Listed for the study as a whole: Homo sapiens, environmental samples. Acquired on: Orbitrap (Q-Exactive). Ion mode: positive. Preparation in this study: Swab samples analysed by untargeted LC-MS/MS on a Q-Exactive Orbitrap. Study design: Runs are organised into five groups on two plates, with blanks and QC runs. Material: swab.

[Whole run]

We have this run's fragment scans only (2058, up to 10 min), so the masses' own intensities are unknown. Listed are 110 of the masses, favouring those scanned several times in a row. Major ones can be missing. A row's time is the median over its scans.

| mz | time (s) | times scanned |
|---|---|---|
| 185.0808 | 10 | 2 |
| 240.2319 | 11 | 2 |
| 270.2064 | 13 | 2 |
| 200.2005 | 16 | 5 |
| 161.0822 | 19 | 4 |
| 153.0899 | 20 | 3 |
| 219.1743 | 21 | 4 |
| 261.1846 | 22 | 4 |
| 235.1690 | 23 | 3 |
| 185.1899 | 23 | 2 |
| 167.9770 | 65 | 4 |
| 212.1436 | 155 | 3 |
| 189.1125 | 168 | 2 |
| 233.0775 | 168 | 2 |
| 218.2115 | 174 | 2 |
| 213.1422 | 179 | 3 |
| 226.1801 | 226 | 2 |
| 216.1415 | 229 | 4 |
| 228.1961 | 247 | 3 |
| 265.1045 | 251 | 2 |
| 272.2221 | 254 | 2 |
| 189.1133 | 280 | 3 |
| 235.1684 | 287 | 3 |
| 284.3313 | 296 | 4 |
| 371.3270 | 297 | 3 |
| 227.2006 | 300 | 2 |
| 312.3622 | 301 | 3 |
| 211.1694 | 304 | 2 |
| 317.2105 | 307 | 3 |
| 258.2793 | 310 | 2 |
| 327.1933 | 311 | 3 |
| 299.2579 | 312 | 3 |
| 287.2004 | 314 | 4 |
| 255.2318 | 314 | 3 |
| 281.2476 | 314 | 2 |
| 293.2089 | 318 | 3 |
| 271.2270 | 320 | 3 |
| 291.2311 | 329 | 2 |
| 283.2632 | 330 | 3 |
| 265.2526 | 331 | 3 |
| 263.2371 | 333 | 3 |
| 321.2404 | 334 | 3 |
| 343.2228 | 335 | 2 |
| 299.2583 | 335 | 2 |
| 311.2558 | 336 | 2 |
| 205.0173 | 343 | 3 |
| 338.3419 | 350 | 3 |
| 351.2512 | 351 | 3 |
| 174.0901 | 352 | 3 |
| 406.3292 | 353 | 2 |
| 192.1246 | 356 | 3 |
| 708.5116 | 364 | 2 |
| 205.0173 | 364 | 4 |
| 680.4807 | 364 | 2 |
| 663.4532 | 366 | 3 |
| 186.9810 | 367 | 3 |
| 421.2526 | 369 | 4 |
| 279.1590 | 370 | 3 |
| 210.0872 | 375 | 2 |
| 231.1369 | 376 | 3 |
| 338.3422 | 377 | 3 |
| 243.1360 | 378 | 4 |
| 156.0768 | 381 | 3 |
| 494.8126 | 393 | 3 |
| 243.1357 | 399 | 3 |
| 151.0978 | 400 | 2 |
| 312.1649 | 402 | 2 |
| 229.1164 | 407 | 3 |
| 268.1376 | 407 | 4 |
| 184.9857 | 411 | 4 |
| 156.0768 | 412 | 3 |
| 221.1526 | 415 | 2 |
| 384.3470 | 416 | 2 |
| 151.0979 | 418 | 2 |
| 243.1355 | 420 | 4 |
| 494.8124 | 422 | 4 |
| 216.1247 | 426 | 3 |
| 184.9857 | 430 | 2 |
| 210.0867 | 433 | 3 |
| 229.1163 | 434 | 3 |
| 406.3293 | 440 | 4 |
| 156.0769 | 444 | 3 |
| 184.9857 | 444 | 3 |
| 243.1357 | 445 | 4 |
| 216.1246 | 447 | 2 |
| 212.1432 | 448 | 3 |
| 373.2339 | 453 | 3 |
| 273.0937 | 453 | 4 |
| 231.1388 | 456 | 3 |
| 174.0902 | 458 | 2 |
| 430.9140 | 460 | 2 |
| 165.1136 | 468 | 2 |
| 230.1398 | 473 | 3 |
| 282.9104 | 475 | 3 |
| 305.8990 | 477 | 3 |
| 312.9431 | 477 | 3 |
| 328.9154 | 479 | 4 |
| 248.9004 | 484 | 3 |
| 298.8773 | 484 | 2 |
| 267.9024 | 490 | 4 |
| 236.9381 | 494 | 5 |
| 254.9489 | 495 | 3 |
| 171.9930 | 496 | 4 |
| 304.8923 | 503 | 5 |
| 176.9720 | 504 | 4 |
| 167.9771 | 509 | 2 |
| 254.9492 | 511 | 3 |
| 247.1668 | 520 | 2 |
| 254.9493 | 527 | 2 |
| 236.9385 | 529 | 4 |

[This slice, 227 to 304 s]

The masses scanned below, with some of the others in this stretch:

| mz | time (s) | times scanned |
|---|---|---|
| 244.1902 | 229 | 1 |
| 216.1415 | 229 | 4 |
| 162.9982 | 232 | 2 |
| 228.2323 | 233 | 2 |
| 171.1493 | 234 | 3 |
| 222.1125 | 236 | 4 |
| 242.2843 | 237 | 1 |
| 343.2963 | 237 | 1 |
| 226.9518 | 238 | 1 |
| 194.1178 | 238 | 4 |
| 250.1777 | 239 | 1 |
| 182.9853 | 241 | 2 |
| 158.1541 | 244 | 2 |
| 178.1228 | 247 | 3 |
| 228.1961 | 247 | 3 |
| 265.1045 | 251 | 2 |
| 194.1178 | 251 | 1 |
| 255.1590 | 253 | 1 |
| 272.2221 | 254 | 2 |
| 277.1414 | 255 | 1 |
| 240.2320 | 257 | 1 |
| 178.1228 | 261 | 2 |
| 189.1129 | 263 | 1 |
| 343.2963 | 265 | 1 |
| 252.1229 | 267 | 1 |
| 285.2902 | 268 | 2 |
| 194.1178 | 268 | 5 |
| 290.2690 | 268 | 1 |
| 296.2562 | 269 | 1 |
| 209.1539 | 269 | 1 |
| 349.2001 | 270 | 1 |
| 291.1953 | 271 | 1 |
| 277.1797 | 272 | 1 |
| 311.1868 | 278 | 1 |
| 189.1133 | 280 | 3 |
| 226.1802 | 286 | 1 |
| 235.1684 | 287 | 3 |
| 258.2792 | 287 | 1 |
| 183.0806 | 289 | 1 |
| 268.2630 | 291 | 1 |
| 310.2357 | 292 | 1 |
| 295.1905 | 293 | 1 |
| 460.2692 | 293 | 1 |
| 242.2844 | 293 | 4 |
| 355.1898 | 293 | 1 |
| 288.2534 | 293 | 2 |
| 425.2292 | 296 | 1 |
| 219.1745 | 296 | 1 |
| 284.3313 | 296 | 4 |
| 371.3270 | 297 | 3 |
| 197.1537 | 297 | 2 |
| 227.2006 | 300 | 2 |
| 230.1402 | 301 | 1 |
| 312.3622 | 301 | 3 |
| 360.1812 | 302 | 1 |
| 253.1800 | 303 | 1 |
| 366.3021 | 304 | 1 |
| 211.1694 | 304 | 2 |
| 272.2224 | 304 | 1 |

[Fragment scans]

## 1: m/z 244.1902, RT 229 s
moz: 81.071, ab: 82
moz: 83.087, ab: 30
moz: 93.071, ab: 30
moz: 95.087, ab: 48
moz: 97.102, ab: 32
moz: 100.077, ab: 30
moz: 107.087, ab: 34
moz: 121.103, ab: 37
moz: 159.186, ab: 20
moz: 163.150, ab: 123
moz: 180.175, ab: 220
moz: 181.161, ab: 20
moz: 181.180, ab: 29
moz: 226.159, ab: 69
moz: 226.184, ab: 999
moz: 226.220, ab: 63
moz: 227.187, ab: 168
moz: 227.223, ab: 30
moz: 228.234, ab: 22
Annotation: Composition C13H26NO3+; not identified further. This scan alone may not settle the call. Some main peaks are unassigned, so the spectrum may be mixed.

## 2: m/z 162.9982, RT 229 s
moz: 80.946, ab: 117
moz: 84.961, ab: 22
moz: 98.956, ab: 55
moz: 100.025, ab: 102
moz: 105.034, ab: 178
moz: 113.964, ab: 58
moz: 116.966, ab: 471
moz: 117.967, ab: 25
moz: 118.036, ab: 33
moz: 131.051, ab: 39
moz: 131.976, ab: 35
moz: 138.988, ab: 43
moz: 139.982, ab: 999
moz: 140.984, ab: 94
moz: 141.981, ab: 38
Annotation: Likely inorganic or metal-containing ion. (p = 0.80)

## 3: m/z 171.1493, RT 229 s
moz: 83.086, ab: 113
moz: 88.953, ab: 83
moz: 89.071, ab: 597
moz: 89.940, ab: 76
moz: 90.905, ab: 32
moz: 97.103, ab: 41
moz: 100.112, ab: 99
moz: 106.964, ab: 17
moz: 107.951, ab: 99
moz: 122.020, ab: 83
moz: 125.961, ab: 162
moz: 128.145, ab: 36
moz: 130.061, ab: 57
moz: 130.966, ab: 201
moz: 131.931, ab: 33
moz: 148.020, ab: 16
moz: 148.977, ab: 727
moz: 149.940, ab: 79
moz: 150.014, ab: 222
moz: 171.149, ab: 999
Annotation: Composition C9H19N2O+; not identified further. This scan alone may not settle the call.

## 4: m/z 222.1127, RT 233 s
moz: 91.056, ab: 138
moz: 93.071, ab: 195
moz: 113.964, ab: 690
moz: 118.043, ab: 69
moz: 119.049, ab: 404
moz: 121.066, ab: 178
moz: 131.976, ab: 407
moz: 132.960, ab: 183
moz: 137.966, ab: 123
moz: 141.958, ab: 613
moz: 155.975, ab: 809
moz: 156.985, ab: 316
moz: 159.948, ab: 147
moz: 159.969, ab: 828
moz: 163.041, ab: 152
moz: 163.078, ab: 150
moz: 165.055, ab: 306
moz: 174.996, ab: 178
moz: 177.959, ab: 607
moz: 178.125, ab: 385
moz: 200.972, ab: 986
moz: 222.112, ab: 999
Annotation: Composition C12H16NO3+; not identified further. This scan alone may not settle the call. Some main peaks are unassigned, so the spectrum may be mixed.

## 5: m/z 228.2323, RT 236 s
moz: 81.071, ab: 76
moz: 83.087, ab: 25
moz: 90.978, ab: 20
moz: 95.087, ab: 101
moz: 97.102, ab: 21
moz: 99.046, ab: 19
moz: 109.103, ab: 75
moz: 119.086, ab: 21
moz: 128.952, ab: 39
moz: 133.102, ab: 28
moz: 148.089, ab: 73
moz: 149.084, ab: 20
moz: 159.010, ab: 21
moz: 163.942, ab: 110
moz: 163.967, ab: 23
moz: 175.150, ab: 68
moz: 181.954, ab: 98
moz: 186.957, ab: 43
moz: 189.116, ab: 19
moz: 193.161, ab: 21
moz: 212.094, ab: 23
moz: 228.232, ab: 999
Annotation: Composition C14H30NO+; not identified further. This scan alone may not settle the call.

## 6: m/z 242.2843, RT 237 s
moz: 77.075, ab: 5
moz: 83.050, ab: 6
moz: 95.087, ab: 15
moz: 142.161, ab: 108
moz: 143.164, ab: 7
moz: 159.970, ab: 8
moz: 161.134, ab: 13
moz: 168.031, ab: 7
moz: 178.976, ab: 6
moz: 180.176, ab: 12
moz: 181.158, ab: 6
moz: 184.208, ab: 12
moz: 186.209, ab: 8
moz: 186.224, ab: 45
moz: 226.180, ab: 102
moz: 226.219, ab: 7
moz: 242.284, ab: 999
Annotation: Composition C16H36N+; not identified further. This scan alone may not settle the call.

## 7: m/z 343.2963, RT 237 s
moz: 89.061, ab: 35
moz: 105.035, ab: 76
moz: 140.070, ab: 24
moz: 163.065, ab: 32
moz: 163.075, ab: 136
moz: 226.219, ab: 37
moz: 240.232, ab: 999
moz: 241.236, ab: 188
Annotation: Best ion formula, uncertain: C19H39N2O3+. This scan alone may not settle the call.

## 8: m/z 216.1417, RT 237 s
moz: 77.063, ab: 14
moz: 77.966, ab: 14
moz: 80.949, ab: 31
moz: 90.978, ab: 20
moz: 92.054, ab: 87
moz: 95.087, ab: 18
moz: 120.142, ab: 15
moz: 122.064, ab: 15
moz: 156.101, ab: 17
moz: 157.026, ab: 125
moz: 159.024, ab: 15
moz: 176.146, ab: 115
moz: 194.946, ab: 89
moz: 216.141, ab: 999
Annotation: Best ion formula, uncertain: C11H22NOS+. This scan alone may not settle the call.

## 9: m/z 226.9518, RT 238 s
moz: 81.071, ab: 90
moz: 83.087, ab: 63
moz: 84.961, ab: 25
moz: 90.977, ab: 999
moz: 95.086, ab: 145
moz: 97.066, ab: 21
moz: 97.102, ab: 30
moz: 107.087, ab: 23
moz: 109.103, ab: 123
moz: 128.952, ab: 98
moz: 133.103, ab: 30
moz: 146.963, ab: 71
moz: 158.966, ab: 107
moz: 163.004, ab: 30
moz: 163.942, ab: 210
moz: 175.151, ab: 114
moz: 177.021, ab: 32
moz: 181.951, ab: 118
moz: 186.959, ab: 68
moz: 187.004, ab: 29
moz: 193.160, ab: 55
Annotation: Likely salt cluster ion. (p = 0.80)

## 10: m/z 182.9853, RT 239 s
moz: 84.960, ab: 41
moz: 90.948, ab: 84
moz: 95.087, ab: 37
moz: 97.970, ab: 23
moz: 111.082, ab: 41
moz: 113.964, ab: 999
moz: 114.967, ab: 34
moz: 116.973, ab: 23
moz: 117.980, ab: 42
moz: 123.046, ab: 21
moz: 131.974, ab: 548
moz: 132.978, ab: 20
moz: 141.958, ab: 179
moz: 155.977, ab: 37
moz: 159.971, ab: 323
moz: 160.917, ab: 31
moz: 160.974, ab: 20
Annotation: Likely inorganic or metal-containing ion. (p = 0.80)

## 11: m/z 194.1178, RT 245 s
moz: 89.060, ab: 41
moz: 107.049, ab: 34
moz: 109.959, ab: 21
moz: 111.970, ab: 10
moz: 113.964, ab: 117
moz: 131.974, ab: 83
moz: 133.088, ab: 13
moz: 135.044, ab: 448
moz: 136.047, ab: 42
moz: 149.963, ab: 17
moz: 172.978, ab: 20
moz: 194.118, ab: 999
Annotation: Composition C11H16NO2+; not identified further. (p = 0.99).
Peak assignments: m/z 107.049 C7H7O+ loss of C4H9NO; m/z 135.044 C8H7O2+ loss of C3H9N; m/z 194.118 C11H16NO2+ (precursor)

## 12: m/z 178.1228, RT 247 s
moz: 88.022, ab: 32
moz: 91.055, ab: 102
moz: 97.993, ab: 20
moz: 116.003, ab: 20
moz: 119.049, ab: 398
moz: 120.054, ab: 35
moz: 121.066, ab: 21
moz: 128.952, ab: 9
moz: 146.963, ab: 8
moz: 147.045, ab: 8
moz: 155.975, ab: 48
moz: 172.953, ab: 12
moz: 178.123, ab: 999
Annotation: Composition C11H16NO+; not identified further. (p = 1.00).
Peak assignments: m/z 91.055 C7H7+ loss of C4H9NO; m/z 119.049 C8H7O+ loss of C3H9N; m/z 121.066 C8H9O+ loss of C3H7N; m/z 178.123 C11H16NO+ (precursor)

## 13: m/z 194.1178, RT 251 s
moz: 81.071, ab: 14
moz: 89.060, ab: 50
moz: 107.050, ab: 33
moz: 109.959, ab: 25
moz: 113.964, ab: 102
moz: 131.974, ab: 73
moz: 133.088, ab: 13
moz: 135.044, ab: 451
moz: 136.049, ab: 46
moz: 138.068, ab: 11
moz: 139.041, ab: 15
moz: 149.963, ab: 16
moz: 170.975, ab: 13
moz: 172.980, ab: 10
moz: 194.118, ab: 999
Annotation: Composition C11H16NO2+; not identified further. (p = 0.99).
Peak assignments: m/z 107.050 C7H7O+ loss of C4H9NO; m/z 135.044 C8H7O2+ loss of C3H9N; m/z 194.118 C11H16NO2+ (precursor)

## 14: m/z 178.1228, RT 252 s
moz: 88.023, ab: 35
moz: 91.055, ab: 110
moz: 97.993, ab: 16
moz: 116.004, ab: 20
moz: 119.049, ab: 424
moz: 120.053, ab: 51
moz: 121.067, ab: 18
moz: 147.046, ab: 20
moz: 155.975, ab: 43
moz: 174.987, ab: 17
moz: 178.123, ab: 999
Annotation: Composition C11H16NO+; not identified further. (p = 1.00).
Peak assignments: m/z 91.055 C7H7+ loss of C4H9NO; m/z 119.049 C8H7O+ loss of C3H9N; m/z 178.123 C11H16NO+ (precursor)

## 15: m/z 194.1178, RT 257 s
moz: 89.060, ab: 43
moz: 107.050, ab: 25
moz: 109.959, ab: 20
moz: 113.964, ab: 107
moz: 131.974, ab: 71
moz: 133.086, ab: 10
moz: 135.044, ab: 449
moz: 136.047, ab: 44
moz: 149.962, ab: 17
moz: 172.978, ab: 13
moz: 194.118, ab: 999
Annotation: Composition C11H16NO2+; not identified further. (p = 0.99).
Peak assignments: m/z 107.050 C7H7O+ loss of C4H9NO; m/z 135.044 C8H7O2+ loss of C3H9N; m/z 194.118 C11H16NO2+ (precursor)

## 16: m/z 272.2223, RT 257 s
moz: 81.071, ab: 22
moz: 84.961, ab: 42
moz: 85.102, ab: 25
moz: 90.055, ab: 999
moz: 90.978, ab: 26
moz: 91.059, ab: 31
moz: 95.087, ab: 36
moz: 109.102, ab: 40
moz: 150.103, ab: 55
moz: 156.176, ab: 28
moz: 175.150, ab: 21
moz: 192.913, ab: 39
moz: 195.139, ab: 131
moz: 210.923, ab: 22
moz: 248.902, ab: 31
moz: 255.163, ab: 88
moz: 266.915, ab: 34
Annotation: Likely formula C15H29NO3 ([M+H]+, ion C15H30NO3+). (p = 0.97). Likely class: Carboxylic acids and derivatives.
Peak assignments: m/z 90.055 C3H8NO2+; m/z 195.139 C12H19O2+

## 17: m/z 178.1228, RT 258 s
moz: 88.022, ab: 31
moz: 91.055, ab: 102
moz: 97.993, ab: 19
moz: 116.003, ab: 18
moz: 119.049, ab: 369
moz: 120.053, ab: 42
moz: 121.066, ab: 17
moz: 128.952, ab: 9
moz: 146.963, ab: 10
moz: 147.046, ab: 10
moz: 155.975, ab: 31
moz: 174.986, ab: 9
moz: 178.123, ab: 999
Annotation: Composition C11H16NO+; not identified further. (p = 1.00).
Peak assignments: m/z 91.055 C7H7+ loss of C4H9NO; m/z 119.049 C8H7O+ loss of C3H9N; m/z 121.066 C8H9O+ loss of C3H7N; m/z 178.123 C11H16NO+ (precursor)

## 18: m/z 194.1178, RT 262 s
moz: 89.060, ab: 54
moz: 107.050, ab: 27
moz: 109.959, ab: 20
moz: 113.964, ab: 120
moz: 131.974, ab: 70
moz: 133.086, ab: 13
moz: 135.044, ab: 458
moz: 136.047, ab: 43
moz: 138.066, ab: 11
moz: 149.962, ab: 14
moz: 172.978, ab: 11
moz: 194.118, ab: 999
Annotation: Composition C11H16NO2+; not identified further. (p = 0.99).
Peak assignments: m/z 107.050 C7H7O+ loss of C4H9NO; m/z 135.044 C8H7O2+ loss of C3H9N; m/z 194.118 C11H16NO2+ (precursor)

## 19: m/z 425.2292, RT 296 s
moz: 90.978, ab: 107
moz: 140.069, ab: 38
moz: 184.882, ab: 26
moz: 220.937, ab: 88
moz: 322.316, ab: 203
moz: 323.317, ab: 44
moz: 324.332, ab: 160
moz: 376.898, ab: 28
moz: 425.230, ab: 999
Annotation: Best ion formula, uncertain: C24H34NaO5+. This ion alone may not settle the call.

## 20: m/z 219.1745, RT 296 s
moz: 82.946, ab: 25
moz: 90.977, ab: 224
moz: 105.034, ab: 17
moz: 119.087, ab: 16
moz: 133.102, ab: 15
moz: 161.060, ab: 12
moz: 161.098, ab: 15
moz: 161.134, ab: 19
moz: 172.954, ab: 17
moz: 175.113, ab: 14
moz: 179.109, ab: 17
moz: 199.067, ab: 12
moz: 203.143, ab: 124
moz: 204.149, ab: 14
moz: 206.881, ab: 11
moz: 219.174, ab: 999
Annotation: Best ion formula, uncertain: C15H23O+.

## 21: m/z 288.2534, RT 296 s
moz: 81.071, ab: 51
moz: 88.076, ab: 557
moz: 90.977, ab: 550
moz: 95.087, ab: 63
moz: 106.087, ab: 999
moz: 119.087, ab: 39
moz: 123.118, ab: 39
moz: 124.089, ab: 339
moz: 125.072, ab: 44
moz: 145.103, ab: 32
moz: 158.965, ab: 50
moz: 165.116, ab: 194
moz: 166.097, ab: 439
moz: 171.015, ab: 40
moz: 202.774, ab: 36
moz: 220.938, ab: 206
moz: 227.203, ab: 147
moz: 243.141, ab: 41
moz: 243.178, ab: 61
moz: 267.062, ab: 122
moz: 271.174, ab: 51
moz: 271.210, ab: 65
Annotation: Likely Lauryl diethanolamide, CCCCCCCCCCCC(=O)N(CCO)CCO or a close isomer (C16H33NO3, [M+H]+). (p = 0.71). Likely class: Fatty Acyls.
Peak assignments: m/z 81.071 C6H9+; m/z 88.076 C4H10NO+; m/z 95.087 C7H11+; m/z 106.087 C4H12NO2+

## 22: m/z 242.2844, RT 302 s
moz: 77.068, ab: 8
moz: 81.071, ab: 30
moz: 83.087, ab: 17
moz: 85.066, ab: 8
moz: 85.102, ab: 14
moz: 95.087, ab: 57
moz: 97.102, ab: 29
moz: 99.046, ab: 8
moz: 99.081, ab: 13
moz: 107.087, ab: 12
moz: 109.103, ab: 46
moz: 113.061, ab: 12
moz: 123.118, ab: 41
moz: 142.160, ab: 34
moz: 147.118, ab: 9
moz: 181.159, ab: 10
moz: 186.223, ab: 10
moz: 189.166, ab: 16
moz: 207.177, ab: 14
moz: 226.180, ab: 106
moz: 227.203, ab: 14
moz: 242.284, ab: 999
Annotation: Best ion formula, uncertain: C16H36N+.

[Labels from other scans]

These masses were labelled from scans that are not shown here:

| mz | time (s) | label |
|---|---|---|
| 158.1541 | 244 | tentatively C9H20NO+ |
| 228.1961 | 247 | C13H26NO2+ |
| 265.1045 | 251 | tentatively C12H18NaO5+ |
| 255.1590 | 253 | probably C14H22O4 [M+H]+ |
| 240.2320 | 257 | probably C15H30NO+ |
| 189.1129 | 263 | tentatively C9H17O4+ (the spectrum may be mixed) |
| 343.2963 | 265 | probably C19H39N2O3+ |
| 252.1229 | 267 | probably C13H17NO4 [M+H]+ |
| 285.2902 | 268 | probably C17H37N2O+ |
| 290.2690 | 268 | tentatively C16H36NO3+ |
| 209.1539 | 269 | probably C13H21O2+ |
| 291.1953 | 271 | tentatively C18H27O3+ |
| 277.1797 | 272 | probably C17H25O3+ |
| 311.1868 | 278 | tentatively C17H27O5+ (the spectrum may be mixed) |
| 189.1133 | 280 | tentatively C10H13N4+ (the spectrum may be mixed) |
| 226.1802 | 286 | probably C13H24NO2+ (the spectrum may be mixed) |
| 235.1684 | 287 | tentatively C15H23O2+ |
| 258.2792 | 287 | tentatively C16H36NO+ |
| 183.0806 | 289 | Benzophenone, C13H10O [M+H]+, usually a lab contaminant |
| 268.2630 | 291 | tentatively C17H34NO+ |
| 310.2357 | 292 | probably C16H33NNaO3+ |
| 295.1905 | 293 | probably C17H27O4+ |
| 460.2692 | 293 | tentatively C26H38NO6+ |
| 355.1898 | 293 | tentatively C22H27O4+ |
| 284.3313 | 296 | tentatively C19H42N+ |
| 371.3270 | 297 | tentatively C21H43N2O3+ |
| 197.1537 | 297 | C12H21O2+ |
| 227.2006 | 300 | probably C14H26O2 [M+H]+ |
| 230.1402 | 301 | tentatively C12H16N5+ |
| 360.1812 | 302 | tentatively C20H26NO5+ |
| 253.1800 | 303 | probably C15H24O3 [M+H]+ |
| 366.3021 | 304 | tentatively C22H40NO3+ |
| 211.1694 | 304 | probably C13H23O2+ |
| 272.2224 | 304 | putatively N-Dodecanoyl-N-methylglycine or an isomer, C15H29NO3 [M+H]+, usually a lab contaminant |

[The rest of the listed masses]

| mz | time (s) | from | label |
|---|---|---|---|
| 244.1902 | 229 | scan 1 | probably C13H26NO3+ (the spectrum may be mixed) |
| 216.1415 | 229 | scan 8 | tentatively C11H22NOS+ |
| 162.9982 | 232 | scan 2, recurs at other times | probably an inorganic or metal-containing ion (perhaps background, or a peak's tail) |
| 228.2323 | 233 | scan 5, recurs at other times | probably C14H30NO+ (perhaps background, or a peak's tail) |
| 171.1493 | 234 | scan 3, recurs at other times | probably C9H19N2O+ (perhaps background, or a peak's tail) |
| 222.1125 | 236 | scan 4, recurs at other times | probably C12H16NO3+ (the spectrum may be mixed) (perhaps background, or a peak's tail) |
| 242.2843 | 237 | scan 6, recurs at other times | probably C16H36N+ (perhaps background, or a peak's tail) |
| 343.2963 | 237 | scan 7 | tentatively C19H39N2O3+ |
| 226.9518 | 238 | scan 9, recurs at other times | probably a salt cluster ion (perhaps background, or a peak's tail) |
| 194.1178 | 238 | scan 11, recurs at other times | C11H16NO2+ (perhaps background, or a peak's tail) |
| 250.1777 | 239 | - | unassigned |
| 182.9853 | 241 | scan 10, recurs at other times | probably an inorganic or metal-containing ion (perhaps background, or a peak's tail) |
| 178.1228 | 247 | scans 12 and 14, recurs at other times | C11H16NO+ (perhaps background, or a peak's tail) |
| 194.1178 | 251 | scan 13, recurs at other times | C11H16NO2+ (perhaps background, or a peak's tail) |
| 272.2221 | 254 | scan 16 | probably C15H29NO3 [M+H]+ |
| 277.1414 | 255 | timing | probably [M+Na]+ of the molecule that gives 255.1590 (C14H22O4) |
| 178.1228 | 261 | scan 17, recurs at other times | C11H16NO+ (perhaps background, or a peak's tail) |
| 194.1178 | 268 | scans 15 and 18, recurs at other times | C11H16NO2+ (perhaps background, or a peak's tail) |
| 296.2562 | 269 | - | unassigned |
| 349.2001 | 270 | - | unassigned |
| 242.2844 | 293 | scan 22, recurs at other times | tentatively C16H36N+ (perhaps background, or a peak's tail) |
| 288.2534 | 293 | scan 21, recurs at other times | likely Lauryl diethanolamide or an isomer, C16H33NO3 [M+H]+, usually a lab contaminant (perhaps background, or a peak's tail) |
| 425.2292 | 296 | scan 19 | tentatively C24H34NaO5+ |
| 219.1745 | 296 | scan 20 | tentatively C15H23O+ |
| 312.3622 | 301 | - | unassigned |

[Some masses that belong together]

- At 253 s, 2 masses probably come from one molecule, C14H22O4: 255.1590 [M+H]+ and 277.1414 [M+Na]+.